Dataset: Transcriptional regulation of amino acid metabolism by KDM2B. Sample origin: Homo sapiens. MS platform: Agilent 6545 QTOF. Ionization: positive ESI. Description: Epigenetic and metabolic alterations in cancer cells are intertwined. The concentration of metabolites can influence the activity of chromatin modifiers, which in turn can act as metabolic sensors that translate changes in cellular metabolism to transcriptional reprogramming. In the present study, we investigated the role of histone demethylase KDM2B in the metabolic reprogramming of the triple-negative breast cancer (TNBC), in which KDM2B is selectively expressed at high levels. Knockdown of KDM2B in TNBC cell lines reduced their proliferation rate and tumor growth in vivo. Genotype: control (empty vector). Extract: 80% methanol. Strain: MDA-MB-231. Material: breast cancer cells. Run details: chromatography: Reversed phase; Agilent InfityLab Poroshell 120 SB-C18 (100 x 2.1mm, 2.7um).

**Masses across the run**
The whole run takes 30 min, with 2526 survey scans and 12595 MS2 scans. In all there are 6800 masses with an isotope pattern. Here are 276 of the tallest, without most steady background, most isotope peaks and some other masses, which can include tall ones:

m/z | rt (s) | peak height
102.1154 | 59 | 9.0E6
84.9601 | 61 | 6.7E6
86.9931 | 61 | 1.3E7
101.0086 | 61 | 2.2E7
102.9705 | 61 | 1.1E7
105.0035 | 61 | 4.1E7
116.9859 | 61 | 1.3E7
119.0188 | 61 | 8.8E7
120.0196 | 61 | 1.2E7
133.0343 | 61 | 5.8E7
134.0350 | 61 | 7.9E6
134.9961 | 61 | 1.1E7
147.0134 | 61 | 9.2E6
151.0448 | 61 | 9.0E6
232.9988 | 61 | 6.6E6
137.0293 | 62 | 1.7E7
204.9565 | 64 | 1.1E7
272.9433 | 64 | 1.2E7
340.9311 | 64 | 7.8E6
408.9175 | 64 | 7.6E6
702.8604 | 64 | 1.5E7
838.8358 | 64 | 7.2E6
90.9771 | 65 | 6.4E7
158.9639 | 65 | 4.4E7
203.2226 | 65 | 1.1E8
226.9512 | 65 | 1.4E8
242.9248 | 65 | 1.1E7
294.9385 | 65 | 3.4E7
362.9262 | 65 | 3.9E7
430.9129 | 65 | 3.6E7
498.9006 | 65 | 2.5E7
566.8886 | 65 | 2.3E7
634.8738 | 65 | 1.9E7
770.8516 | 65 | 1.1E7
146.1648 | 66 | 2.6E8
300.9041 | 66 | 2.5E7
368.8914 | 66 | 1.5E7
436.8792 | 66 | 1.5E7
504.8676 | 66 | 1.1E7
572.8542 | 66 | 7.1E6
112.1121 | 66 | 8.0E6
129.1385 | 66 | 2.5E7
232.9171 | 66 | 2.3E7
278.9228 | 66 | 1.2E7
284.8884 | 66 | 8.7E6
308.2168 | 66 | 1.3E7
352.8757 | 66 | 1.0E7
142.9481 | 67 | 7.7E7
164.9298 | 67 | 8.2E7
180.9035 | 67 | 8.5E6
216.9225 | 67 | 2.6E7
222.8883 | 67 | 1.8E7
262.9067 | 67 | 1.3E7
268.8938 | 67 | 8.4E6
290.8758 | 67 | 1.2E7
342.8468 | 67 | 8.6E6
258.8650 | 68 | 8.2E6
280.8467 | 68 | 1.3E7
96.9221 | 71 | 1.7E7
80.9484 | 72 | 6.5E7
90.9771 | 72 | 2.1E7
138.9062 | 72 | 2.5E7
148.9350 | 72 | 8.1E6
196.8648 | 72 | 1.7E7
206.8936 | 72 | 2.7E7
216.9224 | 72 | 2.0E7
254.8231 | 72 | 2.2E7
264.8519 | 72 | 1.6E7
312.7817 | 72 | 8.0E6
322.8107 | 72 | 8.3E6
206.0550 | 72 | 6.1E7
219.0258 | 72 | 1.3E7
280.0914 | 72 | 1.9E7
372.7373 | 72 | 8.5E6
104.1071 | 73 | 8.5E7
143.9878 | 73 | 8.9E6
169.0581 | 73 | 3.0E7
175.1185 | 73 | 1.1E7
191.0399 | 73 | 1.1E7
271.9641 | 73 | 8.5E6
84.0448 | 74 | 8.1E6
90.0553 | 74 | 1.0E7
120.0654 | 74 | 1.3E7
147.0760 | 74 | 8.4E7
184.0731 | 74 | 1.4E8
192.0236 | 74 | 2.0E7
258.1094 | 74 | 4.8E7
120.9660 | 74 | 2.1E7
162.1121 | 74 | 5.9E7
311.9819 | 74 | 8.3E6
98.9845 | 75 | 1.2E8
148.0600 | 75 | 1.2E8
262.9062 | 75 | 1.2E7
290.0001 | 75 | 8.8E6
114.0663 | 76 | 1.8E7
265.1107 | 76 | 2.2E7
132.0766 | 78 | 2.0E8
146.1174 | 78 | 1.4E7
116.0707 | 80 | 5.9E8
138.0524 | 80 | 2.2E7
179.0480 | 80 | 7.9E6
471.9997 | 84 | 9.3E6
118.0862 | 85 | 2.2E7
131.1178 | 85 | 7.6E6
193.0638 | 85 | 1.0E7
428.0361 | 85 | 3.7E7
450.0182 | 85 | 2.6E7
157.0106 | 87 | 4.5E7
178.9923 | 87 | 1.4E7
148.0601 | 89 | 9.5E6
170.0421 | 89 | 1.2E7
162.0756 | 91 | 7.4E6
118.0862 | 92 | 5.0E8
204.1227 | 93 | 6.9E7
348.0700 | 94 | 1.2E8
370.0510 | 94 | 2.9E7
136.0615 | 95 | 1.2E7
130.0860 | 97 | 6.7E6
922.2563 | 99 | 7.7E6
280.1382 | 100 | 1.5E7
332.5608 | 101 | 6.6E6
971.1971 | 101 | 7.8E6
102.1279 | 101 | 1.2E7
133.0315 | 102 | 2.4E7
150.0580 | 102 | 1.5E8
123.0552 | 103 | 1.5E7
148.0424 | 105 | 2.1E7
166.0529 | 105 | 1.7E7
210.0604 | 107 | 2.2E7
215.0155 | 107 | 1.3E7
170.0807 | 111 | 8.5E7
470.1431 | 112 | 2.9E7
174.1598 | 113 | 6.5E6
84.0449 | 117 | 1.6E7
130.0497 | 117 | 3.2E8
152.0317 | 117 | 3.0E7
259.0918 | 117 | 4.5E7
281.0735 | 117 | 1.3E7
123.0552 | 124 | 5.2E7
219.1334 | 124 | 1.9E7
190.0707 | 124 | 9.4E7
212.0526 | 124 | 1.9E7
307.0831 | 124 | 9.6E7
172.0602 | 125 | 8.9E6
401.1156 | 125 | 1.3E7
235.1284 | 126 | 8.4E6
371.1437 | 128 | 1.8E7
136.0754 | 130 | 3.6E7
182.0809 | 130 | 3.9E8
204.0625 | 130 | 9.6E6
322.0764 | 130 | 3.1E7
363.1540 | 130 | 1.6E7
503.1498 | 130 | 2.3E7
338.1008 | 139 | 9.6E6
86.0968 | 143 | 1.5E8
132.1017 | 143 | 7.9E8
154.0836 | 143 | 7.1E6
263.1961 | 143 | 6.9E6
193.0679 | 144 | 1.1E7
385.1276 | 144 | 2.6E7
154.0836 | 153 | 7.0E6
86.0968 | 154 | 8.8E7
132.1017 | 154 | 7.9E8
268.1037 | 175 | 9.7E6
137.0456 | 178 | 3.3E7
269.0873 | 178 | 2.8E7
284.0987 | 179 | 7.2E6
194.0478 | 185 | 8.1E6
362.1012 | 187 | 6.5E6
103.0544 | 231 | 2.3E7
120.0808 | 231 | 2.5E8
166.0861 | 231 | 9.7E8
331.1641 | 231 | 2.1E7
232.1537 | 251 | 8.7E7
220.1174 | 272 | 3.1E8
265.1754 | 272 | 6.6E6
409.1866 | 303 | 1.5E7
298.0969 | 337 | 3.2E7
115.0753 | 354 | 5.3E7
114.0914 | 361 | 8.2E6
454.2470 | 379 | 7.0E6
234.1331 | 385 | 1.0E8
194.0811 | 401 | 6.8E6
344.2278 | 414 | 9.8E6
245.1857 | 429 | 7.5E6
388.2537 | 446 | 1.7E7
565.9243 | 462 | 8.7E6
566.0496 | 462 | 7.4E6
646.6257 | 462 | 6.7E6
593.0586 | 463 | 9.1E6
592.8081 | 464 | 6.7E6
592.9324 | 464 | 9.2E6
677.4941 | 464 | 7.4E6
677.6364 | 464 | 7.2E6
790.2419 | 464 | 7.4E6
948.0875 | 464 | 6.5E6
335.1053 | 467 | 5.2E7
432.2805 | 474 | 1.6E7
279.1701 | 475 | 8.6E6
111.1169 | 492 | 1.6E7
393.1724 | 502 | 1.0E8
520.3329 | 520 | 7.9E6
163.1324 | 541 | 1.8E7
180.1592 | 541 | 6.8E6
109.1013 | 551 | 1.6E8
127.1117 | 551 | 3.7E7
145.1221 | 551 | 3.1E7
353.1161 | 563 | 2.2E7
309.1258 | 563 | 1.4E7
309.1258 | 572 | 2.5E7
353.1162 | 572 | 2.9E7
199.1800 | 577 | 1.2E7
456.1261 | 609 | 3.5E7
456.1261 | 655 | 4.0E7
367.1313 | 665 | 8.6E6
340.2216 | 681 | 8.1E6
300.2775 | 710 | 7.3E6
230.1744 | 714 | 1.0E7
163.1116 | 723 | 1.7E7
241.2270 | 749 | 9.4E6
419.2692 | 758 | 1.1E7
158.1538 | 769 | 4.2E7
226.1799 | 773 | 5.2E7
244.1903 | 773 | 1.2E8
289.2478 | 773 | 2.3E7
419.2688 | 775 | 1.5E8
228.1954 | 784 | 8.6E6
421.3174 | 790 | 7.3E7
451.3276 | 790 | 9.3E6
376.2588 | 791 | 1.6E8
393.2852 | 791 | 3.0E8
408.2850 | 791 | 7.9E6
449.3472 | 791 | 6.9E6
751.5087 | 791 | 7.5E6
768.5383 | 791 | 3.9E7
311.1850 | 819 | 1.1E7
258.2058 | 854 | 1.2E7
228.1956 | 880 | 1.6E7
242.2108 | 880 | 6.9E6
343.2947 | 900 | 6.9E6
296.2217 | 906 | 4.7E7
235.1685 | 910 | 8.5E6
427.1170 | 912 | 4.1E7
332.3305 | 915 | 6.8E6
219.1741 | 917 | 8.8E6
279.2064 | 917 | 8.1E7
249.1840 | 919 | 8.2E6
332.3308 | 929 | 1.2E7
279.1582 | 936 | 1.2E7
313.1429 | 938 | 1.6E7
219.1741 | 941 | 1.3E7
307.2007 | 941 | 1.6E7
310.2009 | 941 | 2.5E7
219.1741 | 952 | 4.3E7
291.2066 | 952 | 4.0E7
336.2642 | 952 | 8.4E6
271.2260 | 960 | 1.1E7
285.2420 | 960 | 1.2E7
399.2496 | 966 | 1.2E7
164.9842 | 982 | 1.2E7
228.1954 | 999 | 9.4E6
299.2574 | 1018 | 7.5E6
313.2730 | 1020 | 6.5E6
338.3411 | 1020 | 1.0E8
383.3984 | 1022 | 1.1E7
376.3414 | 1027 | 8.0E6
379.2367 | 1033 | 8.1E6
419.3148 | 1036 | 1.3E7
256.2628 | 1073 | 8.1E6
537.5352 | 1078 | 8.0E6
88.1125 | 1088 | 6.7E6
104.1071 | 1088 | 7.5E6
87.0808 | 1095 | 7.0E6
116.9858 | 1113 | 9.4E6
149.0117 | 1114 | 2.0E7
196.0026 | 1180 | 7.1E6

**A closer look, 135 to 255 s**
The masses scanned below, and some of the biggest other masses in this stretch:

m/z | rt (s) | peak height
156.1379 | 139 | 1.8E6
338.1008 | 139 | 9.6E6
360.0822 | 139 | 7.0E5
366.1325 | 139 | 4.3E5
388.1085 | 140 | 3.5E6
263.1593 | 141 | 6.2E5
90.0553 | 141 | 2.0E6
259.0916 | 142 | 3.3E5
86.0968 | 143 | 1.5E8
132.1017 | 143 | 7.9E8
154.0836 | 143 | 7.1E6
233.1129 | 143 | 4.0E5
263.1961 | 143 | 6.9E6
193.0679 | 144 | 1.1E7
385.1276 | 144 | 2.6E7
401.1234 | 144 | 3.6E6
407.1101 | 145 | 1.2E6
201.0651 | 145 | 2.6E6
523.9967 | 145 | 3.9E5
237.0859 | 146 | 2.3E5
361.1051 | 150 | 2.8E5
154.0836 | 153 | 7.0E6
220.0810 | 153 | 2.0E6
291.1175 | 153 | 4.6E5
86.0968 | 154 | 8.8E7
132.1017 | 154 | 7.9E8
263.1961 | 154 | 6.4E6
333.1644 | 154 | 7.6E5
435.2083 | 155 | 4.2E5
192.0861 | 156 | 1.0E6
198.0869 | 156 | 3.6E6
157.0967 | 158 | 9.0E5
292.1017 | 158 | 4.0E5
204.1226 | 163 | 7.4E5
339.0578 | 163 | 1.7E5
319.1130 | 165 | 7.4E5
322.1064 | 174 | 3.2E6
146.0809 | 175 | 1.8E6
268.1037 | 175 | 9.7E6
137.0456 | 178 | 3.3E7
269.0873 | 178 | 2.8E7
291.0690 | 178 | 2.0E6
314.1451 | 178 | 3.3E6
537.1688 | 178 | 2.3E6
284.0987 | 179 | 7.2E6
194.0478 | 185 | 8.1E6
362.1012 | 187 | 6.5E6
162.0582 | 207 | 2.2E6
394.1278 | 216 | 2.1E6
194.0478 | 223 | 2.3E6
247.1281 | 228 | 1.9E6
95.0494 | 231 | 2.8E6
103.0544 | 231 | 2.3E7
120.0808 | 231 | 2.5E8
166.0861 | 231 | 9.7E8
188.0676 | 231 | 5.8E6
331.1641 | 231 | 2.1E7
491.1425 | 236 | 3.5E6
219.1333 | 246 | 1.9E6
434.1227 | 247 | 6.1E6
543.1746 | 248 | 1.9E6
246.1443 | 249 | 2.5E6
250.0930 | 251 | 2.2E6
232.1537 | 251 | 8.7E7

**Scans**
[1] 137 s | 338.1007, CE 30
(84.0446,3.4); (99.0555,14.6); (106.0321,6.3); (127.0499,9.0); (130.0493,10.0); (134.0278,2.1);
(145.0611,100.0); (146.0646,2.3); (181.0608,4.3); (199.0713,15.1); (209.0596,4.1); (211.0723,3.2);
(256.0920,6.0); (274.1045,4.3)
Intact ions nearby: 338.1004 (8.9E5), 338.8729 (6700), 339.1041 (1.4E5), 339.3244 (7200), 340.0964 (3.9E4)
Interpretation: C11H20N3O7S+; most likely C11H19N3O7S as [M+H]+. No structure assigned. Confidence 1.00. Likely class: Carboxylic acids and derivatives.
Peak formulas, by exact mass:
- 99.0555: C4H7N2O+
- 106.0321: C3H8NOS+
- 127.0499: C5H7N2O2+
- 130.0493: C5H8NO3+
- 145.0611: C5H9N2O3+
- 181.0608: C8H9N2O3+
- 199.0713: C8H11N2O4+
- 209.0596: C6H13N2O4S+
- 274.1045: C10H16N3O6+ (CH4OS lost)

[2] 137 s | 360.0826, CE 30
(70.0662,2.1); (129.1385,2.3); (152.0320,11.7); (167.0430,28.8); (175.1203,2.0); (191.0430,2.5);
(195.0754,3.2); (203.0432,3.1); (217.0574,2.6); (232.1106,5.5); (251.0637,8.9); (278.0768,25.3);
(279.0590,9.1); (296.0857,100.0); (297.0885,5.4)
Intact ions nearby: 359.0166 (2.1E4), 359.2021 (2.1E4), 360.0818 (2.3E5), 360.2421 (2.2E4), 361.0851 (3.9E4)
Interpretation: Elutes with scan 1, and together they fit one molecule, C11H19N3O7S, as [M+H]+ there and [M+Na]+ here. The ion is then C11H19N3NaO7S+.
Candidates for C11H19N3O7S [M+Na]+, with the chance of each:
- CS(=O)CC(NC(=O)CCC(N)C(=O)O)C(=O)NCC(=O)O, p=17%
- not listed, p=83%
Peak formulas, by exact mass:
- 152.0320: C5H7NNaO3+
- 167.0430: C5H8N2NaO3+
- 251.0637: C9H12N2NaO5+
- 296.0857: C10H15N3NaO6+ (CH4OS lost)

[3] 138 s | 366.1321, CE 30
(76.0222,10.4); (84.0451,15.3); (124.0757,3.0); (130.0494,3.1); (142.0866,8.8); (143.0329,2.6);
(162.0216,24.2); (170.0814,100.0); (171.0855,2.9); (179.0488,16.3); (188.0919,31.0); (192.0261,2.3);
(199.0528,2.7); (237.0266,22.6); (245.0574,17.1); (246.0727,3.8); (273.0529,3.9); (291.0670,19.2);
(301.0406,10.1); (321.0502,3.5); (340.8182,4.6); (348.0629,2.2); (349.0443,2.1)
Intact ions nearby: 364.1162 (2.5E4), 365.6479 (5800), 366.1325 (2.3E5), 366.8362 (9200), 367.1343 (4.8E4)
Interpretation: [M+H]+ of C13H23N3O7S; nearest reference CC(O)CNC(CCC(=O)NC(CS)C(=O)NCC(=O)O)C(=O)O, or a close isomer. Could also be CC(CO)NC(CCC(=O)NC(CS)C(=O)NCC(=O)O)C(=O)O.
Peak formulas, by exact mass:
- 76.0222: C2H6NS+
- 84.0451: C4H6NO+
- 124.0757: C7H10NO+
- 130.0494: C5H8NO3+
- 142.0866: C7H12NO2+
- 170.0814: C8H12NO3+
- 188.0919: C8H14NO4+

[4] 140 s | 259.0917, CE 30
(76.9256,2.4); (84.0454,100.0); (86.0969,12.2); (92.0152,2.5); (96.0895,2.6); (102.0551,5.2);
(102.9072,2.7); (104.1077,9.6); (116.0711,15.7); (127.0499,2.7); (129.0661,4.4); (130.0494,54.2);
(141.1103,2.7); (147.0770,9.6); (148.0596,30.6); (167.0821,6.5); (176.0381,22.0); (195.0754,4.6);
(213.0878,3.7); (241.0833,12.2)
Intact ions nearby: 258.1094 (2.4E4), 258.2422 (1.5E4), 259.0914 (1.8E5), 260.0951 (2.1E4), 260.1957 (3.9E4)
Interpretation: The ion is C10H15N2O6+. Confidence 1.00.
Peak formulas, by exact mass:
- 84.0454: C4H6NO+
- 86.0969: C5H12N+
- 102.0551: C4H8NO2+
- 116.0711: C5H10NO2+
- 129.0661: C5H9N2O2+
- 130.0494: C5H8NO3+
- 147.0770: C5H11N2O3+
- 167.0821: C8H11N2O2+ (C2H4O4 lost)
- 241.0833: C10H13N2O5+ (H2O lost)

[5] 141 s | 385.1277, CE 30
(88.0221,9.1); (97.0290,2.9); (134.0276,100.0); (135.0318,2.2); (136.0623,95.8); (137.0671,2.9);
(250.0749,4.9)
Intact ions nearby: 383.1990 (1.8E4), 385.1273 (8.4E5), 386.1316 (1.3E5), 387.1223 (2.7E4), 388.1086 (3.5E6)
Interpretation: Level 2: S-adenosylhomocysteine | C14H20N6O5S | [M+H]+ | Nc1ncnc2c1ncn2C1OC(CSCCC(N)C(=O)O)C(O)C1O Stereochemistry is not determined.
Peak formulas, by exact mass:
- 88.0221: C3H6NS+
- 97.0290: C5H5O2+
- 134.0276: C4H8NO2S+ (*SCCC(N)C(=O)O)
- 136.0623: C5H6N5+ protonated adenine
- 250.0749: C9H16NO5S+ (*C1OC(CSCCC(N)C(=O)O)C(O)C1O)

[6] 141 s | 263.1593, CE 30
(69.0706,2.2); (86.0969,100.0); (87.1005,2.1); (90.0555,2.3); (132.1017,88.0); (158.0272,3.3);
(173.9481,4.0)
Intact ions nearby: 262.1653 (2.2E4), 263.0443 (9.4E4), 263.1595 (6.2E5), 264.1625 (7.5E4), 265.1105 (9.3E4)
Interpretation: Tentative composition C11H23N2O5+. Confidence 0.88. Likely class: Carboxylic acids and derivatives.
Peak formulas, by exact mass:
- 86.0969: C5H12N+
- 132.1017: C6H14NO2+

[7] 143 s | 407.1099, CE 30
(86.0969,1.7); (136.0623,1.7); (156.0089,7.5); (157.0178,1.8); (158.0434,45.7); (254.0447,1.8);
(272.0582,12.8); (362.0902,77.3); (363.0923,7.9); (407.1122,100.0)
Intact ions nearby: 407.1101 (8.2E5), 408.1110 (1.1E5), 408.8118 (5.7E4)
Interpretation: Appears at about the same time as scan 5, and the two masses fit one molecule, C14H20N6O5S, as [M+H]+ there and [M+Na]+ here. [M+Na]+ of S-adenosylhomocysteine (C14H20N6O5S); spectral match. Nc1ncnc2c1ncn2C1OC(CSCCC(N)C(=O)O)C(O)C1O.
Peak formulas, by exact mass:
- 136.0623: C5H6N5+ protonated adenine
- 272.0582: C10H11N5NaOS+
- 362.0902: C13H17N5NaO4S+ (CH3NO lost)
- 407.1122: precursor

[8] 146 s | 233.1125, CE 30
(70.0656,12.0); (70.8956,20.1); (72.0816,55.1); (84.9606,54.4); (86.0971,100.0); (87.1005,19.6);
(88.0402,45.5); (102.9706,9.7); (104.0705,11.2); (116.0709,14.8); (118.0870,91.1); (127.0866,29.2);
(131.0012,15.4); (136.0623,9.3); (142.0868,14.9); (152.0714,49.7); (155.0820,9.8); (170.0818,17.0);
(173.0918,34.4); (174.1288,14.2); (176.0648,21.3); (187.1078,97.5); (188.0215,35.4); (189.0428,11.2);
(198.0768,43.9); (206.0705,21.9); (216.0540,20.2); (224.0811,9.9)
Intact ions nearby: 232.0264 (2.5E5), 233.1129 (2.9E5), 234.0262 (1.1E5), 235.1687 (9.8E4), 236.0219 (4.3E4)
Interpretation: C9H17N2O5+; most likely C9H16N2O5 as [M+H]+. No structure assigned. Confidence 0.95.
Candidates for C9H16N2O5 [M+H]+, with the chance of each:
- Aspartyl-Valine, CC(C)C(NC(=O)C(N)CC(=O)O)C(=O)O, p=18%
- not listed, p=82%
Peak formulas, by exact mass:
- 70.0656: C4H8N+
- 72.0816: C4H10N+
- 86.0971: C5H12N+
- 88.0402: C3H6NO2+
- 104.0705: C4H10NO2+
- 116.0709: C5H10NO2+
- 118.0870: C5H12NO2+
- 127.0866: C6H11N2O+
- 142.0868: C7H12NO2+ (C2H5NO3 lost)
- 152.0714: C8H10NO2+
- 155.0820: C7H11N2O2+ (C2H6O3 lost)
- 170.0818: C8H12NO3+ (CH5NO2 lost)
- 173.0918: C7H13N2O3+ (C2H4O2 lost)
- 187.1078: C8H15N2O3+ (CH2O2 lost)
- 198.0768: C9H12NO4+ (H2O + NH3 lost)

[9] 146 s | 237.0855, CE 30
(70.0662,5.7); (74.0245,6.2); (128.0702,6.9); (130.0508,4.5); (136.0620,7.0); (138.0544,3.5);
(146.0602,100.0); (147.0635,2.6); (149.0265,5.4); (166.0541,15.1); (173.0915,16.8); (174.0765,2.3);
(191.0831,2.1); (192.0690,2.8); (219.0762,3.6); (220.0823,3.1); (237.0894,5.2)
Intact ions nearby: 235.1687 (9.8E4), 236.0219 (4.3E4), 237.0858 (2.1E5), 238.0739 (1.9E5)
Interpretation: The ion is C11H13N2O4+. Confidence 0.99.
Candidates for C11H12N2O4 [M+H]+, with the chance of each:
- 3-(3-hydroxy-2-oxo-2,3-dihydro-1H-indol-3-yl)-alanine, NC(CC1(O)C(=O)Nc2ccccc21)C(=O)O, p=34%
- O=C(O)C(Cc1c[nH]c2ccc(O)cc12)NO, p=6%
- Formylkynurenine, NC(CC(=O)c1ccccc1NC=O)C(=O)O, p=4%
- not listed, p=56%
Peak formulas, by exact mass:
- 70.0662: C4H8N+
- 74.0245: C2H4NO2+
- 128.0702: C6H10NO2+
- 130.0508: C5H8NO3+
- 146.0602: C9H8NO+ (C2H5NO3 lost)
- 237.0894: precursor

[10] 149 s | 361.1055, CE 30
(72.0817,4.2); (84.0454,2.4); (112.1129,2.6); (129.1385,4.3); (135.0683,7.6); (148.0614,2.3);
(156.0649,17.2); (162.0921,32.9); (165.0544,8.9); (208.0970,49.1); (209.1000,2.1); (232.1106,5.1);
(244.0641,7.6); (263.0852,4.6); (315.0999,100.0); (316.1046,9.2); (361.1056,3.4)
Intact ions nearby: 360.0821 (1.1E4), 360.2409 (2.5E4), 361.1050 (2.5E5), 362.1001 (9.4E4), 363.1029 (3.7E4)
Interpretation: C14H21N2O7S+; most likely C14H20N2O7S as [M+H]+. No structure assigned.

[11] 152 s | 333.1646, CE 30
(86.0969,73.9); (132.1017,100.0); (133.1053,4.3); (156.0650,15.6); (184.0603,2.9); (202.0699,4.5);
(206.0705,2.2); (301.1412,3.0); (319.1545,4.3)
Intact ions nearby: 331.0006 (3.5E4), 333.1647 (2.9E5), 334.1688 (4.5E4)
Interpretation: C14H25N2O7+; most likely C14H24N2O7 as [M+H]+. No structure assigned. Confidence 0.99.
Peak formulas, by exact mass:
- 86.0969: C5H12N+
- 132.1017: C6H14NO2+

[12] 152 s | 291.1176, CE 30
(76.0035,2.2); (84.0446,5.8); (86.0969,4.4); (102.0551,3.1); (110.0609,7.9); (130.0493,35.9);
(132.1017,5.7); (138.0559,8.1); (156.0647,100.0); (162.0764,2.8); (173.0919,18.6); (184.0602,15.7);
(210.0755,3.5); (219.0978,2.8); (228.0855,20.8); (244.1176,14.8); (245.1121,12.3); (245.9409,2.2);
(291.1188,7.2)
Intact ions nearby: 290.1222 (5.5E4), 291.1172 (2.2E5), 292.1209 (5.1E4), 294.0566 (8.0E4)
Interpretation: C11H19N2O7+; most likely C11H18N2O7 as [M+H]+. No structure assigned.

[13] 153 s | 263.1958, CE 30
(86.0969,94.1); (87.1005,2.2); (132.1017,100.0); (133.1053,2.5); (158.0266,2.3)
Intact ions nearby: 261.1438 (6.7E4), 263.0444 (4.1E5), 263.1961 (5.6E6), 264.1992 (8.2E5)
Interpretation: The ion is C12H27N2O4+. Confidence 1.00.
Peak formulas, by exact mass:
- 86.0969: C5H12N+
- 132.1017: C6H14NO2+

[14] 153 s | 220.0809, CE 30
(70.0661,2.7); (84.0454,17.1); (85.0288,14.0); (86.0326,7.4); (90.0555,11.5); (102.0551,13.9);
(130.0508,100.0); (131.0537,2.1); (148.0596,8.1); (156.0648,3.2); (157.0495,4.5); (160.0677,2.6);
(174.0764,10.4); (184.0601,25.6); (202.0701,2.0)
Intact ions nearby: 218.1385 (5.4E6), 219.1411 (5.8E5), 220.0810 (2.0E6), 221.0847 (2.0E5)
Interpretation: C8H14NO6+; most likely C8H13NO6 as [M+H]+. No structure assigned. Confidence 0.99. Likely class: Carboxylic acids and derivatives.
Candidates for C8H13NO6 [M+H]+, with the chance of each:
- N-lactoylglutamic acid, CC(O)C(=O)NC(CCC(=O)O)C(=O)O, p=49%
- not listed, p=51%
Peak formulas, by exact mass:
- 84.0454: C4H6NO+
- 85.0288: C4H5O2+
- 90.0555: C3H8NO2+
- 102.0551: C4H8NO2+
- 130.0508: C5H8NO3+ (C3H6O3 lost)
- 157.0495: C7H9O4+ (CH5NO2 lost)
- 174.0764: C7H12NO4+ (CH2O2 lost)
- 184.0601: C8H10NO4+ (2 H2O lost)

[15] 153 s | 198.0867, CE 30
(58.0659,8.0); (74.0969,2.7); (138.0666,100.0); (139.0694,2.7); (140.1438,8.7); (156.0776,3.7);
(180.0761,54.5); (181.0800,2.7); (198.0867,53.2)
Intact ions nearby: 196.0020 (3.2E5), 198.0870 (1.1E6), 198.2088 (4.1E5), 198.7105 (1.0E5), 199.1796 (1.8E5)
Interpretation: C8H12N3O3+; most likely C8H11N3O3 as [M+H]+. No structure assigned. Confidence 0.98.
Candidates for C8H11N3O3 [M+H]+, with the chance of each:
- 3-(2-acetamido-1H-imidazol-5-yl)propanoic acid, CC(=O)Nc1ncc(CCC(=O)O)[nH]1, p=49%
- not listed, p=51%
Peak formulas, by exact mass:
- 58.0659: C3H8N+
- 138.0666: C6H8N3O+ (C2H4O2 lost)
- 198.0867: precursor

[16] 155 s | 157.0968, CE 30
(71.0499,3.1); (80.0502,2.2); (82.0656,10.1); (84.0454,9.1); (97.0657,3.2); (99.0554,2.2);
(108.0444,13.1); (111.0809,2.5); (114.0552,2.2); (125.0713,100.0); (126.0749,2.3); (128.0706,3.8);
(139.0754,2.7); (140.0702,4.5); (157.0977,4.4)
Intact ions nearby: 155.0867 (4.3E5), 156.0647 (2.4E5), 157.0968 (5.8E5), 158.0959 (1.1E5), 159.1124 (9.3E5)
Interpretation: C7H13N2O2+; most likely C7H12N2O2 as [M+H]+. No structure assigned. Confidence 0.86.
Peak formulas, by exact mass:
- 82.0656: C5H8N+ (C2H5NO2 lost)
- 84.0454: C4H6NO+ (C3H7NO lost)
- 108.0444: C6H6NO+
- 125.0713: C6H9N2O+ (CH4O lost)
- 140.0702: C7H10NO2+ (NH3 lost)
- 157.0977: precursor

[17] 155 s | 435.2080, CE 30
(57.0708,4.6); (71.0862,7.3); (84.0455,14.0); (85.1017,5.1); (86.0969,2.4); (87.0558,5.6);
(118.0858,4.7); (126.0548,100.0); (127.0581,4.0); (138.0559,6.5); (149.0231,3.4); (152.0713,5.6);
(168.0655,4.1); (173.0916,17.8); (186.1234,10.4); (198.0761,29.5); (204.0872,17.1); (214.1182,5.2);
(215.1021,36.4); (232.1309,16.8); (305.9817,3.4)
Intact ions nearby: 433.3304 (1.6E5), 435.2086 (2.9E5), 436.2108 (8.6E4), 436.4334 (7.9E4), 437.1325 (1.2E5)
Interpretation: C17H31N4O9+; most likely C17H30N4O9 as [M+H]+. No structure assigned. Confidence 0.98.
Candidates for C17H30N4O9 [M+H]+, with the chance of each:
- CC(=O)NC1C(NC(=O)CC(N)C(=O)NC(C(=O)O)C(C)C)OC(CO)C(O)C1O (in silico), p=19%
- not listed, p=81%
Peak formulas, by exact mass:
- 57.0708: C4H9+
- 71.0862: C5H11+
- 84.0455: C4H6NO+
- 85.1017: C6H13+
- 87.0558: C3H7N2O+
- 118.0858: C5H12NO2+
- 126.0548: C6H8NO2+
- 138.0559: C7H8NO2+
- 152.0713: C8H10NO2+
- 168.0655: C8H10NO3+
- 186.1234: C8H16N3O2+
- 198.0761: C9H12NO4+
- 204.0872: C8H14NO5+

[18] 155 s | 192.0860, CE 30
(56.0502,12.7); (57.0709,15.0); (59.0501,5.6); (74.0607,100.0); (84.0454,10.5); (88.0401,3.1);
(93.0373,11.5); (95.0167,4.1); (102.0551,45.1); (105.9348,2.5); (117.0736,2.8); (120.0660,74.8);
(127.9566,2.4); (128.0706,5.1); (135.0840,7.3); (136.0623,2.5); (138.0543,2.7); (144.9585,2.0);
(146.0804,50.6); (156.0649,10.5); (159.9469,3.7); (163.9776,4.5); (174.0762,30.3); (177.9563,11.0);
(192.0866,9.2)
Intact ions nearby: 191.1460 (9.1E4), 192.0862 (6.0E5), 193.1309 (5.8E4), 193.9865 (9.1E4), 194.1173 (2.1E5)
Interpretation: C7H14NO5+; most likely C7H13NO5 as [M+H]+. No structure assigned. Confidence 0.99.
Candidates for C7H13NO5 [M+H]+, with the chance of each:
- N-lactoylthreonine, CC(O)C(=O)NC(C(=O)O)C(C)O, p=17%
- not listed, p=83%
Peak formulas, by exact mass:
- 56.0502: C3H6N+
- 57.0709: C4H9+
- 59.0501: C3H7O+
- 74.0607: C3H8NO+
- 84.0454: C4H6NO+
- 102.0551: C4H8NO2+ (C3H6O3 lost)
- 120.0660: C4H10NO3+ (C3H4O2 lost)
- 128.0706: C6H10NO2+ (CH2O2 + H2O lost)
- 174.0762: C7H12NO4+ (H2O lost)
- 192.0866: precursor

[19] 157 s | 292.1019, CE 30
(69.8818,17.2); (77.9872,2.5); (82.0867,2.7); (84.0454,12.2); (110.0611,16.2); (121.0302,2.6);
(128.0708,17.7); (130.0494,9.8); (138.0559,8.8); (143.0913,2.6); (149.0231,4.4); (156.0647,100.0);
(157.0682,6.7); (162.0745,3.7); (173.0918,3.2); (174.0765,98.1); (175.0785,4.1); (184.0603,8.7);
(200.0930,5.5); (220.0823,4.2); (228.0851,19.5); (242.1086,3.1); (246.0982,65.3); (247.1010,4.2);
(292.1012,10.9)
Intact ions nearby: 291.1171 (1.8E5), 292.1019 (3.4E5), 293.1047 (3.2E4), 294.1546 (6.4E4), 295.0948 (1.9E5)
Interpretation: C11H18NO8+; most likely C11H17NO8 as [M+H]+. No structure assigned. Confidence 0.98. Likely class: Carboxylic acids and derivatives.
Peak formulas, by exact mass:
- 84.0454: C4H6NO+
- 110.0611: C6H8NO+
- 128.0708: C6H10NO2+
- 130.0494: C5H8NO3+
- 138.0559: C7H8NO2+
- 149.0231: C8H5O3+
- 174.0765: C7H12NO4+
- 184.0603: C8H10NO4+
- 200.0930: C9H14NO4+ (C2H4O4 lost)
- 220.0823: C8H14NO6+ (C3H4O2 lost)
- 246.0982: C10H16NO6+ (CH2O2 lost)
- 292.1012: precursor

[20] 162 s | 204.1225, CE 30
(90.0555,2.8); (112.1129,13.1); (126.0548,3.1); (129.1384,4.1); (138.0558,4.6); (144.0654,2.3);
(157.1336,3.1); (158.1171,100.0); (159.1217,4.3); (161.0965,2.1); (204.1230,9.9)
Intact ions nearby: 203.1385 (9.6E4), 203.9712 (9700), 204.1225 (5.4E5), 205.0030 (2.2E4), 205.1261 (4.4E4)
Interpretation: Tentative composition C9H18NO4+. This spectrum alone may not be enough to confirm it. Confidence 0.84.
Peak formulas, by exact mass:
- 112.1129: C7H14N+ (C2H4O4 lost)
- 138.0558: C7H8NO2+
- 158.1171: C8H16NO2+ (CH2O2 lost)
- 204.1230: precursor

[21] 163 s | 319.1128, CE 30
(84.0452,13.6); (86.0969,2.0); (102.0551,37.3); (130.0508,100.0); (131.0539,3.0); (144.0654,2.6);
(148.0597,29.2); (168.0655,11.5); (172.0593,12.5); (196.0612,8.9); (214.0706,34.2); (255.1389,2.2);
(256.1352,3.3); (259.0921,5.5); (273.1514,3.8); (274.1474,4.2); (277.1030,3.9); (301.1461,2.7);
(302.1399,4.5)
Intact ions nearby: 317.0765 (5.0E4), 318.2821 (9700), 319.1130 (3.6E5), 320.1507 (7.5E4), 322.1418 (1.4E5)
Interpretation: C12H19N2O8+; most likely C12H18N2O8 as [M+H]+. No structure assigned. Confidence 0.98. Likely class: Carboxylic acids and derivatives.
Candidates for C12H18N2O8 [M+H]+, with the chance of each:
- CC(=O)NC(CCC(=O)NC(CCC(=O)O)C(=O)O)C(=O)O (in silico), p=19%
- CC(=O)NC(CCC(=O)O)C(=O)NC(CCC(=O)O)C(=O)O, p=4%
- not listed, p=77%
Peak formulas, by exact mass:
- 84.0452: C4H6NO+
- 102.0551: C4H8NO2+
- 130.0508: C5H8NO3+
- 168.0655: C8H10NO3+
- 196.0612: C9H10NO4+

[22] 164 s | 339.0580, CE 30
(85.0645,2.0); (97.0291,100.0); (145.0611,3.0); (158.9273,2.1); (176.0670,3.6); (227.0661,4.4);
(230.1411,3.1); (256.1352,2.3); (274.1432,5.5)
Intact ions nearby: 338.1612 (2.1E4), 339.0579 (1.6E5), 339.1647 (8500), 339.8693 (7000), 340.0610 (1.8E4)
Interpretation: Tentative composition C10H16N2O9P+. Confidence 0.55.
Candidates for C10H15N2O9P [M+H]+, with the chance of each:
- Cc1cn(C2OC(COP(=O)(O)O)C(O)C2O)c(=O)nc1O, p=12%
- Cc1cc(=O)[nH]c(=O)n1C1OC(COP(=O)(O)O)C(O)C1O, p=6%
- not listed, p=82%
Peak formulas, by exact mass:
- 97.0291: C5H5O2+
- 227.0661: C9H11N2O5+

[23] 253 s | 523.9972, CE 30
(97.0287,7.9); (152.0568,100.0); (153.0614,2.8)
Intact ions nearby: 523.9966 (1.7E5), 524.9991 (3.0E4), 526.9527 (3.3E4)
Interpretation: [M+H]+ of C10H16N5O14P3; probably Guanosine triphosphate, Nc1nc2c(ncn2C2OC(COP(=O)(O)OP(=O)(O)OP(=O)(O)O)C(O)C2O)c(=O)[nH]1 or a near isomer. Confidence 0.70.
Candidates for C10H16N5O14P3 [M+H]+, with the chance of each:
- Guanosine triphosphate, Nc1nc2c(ncn2C2OC(COP(=O)(O)OP(=O)(O)OP(=O)(O)O)C(O)C2O)c(=O)[nH]1, p=34%
- 8-hydroxy-ATP, Nc1ncnc2c1nc(O)n2C1OC(COP(=O)(O)OP(=O)(O)OP(=O)(O)O)C(O)C1O, p=7%
- Nc1ncnc2c1N1OC1N2C1OC(COP(=O)(O)OP(=O)(O)OP(=O)(O)O)C(O)C1O, p=6%
- N=c1nc(O)c2ncn(C3OC(COP(=O)(O)OP(=O)(O)O)C(OP(=O)(O)O)C3O)c2[nH]1, p=4%
- not listed, p=49%
Peak formulas, by exact mass:
- 97.0287: C5H5O2+

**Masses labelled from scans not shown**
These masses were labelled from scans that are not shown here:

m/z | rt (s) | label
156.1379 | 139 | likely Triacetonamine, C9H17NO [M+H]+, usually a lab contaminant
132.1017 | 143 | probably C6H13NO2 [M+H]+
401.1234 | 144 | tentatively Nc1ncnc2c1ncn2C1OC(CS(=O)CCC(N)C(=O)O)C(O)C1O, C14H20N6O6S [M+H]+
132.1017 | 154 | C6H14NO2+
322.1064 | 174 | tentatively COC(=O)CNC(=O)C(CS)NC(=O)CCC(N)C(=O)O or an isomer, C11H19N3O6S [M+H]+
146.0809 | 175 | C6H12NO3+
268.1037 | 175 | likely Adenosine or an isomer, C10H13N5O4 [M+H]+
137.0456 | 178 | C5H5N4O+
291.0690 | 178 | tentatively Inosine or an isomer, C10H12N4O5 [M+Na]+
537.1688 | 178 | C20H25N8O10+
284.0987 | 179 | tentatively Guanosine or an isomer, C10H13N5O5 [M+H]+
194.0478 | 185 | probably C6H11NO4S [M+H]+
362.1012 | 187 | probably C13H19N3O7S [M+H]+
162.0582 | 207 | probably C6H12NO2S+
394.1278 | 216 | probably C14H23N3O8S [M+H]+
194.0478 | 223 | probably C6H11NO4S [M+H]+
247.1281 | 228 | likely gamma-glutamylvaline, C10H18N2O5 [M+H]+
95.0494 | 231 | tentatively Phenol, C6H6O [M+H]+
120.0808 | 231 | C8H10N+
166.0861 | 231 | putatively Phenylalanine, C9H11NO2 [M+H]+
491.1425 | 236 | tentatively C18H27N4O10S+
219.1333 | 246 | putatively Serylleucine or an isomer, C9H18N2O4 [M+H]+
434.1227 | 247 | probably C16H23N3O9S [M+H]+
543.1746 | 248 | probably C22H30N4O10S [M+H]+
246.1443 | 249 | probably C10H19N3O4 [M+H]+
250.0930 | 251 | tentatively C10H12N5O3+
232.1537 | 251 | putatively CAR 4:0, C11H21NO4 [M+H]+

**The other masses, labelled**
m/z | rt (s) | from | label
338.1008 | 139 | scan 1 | probably C11H19N3O7S [M+H]+
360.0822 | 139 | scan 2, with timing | probably [M+Na]+ of the molecule that gives 338.1008 (C11H19N3O7S)
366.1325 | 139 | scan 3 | tentatively CC(O)CNC(CCC(=O)NC(CS)C(=O)NCC(=O)O)C(=O)O or an isomer, C13H23N3O7S [M+H]+
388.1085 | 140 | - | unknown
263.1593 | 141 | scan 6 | tentatively C11H23N2O5+
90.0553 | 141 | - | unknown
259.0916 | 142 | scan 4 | C10H15N2O6+
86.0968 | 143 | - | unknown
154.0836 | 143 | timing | probably [M+Na]+ of the molecule that gives 132.1017 (C6H13NO2)
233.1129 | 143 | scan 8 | probably C9H16N2O5 [M+H]+
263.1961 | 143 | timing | probably [2M+H]+ of the molecule that gives 132.1017 (C6H13NO2)
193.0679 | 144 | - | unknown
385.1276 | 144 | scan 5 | putatively S-adenosylhomocysteine, C14H20N6O5S [M+H]+
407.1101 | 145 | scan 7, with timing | probably [M+Na]+ of the molecule that gives 385.1276 (putatively S-adenosylhomocysteine)
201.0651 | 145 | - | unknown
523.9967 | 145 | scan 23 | likely Guanosine triphosphate or an isomer, C10H16N5O14P3 [M+H]+
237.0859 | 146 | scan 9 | C11H13N2O4+
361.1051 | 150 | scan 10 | probably C14H20N2O7S [M+H]+
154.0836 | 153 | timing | probably [M+Na]+ of the molecule that gives 132.1017 (C6H13NO2)
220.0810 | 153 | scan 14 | probably C8H13NO6 [M+H]+
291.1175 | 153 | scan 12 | probably C11H18N2O7 [M+H]+
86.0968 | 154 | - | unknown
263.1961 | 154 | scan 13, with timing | probably [2M+H]+ of the molecule that gives 132.1017 (C6H13NO2)
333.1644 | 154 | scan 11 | probably C14H24N2O7 [M+H]+
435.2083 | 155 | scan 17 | probably C17H30N4O9 [M+H]+
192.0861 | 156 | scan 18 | probably C7H13NO5 [M+H]+
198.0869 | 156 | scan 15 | probably C8H11N3O3 [M+H]+
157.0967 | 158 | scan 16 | probably C7H12N2O2 [M+H]+
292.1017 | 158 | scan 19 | probably C11H17NO8 [M+H]+
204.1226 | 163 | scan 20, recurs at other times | tentatively C9H18NO4+ (perhaps background, or a peak's tail)
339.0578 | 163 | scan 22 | tentatively C10H16N2O9P+
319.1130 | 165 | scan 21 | probably C12H18N2O8 [M+H]+
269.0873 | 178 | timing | probably [M+H]+ of the molecule that gives 291.0690 (tentatively Inosine or an isomer)
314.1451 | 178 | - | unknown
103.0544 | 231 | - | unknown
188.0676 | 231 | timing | probably [M+Na]+ of the molecule that gives 166.0861 (putatively Phenylalanine)
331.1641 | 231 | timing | probably [2M+H]+ of the molecule that gives 166.0861 (putatively Phenylalanine)

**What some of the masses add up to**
- At 139 s, 2 masses probably come from one molecule, C11H19N3O7S: 338.1008 [M+H]+ and 360.0822 [M+Na]+.
- At 143 s, 3 masses probably come from one molecule, C6H13NO2: 132.1017 [M+H]+, 154.0836 [M+Na]+ and 263.1961 [2M+H]+.
- At 144 s, 2 masses probably come from one molecule, putatively S-adenosylhomocysteine (C14H20N6O5S): 385.1276 [M+H]+ and 407.1101 [M+Na]+.
- At 154 s, 3 masses probably come from one molecule, C6H13NO2: 132.1017 [M+H]+, 154.0836 [M+Na]+ and 263.1961 [2M+H]+.
- At 178 s, 2 masses probably come from one molecule, tentatively Inosine or an isomer (C10H12N4O5): 291.0690 [M+Na]+ and 269.0873 [M+H]+.
- At 231 s, 3 masses probably come from one molecule, putatively Phenylalanine (C9H11NO2): 166.0861 [M+H]+, 188.0676 [M+Na]+ and 331.1641 [2M+H]+.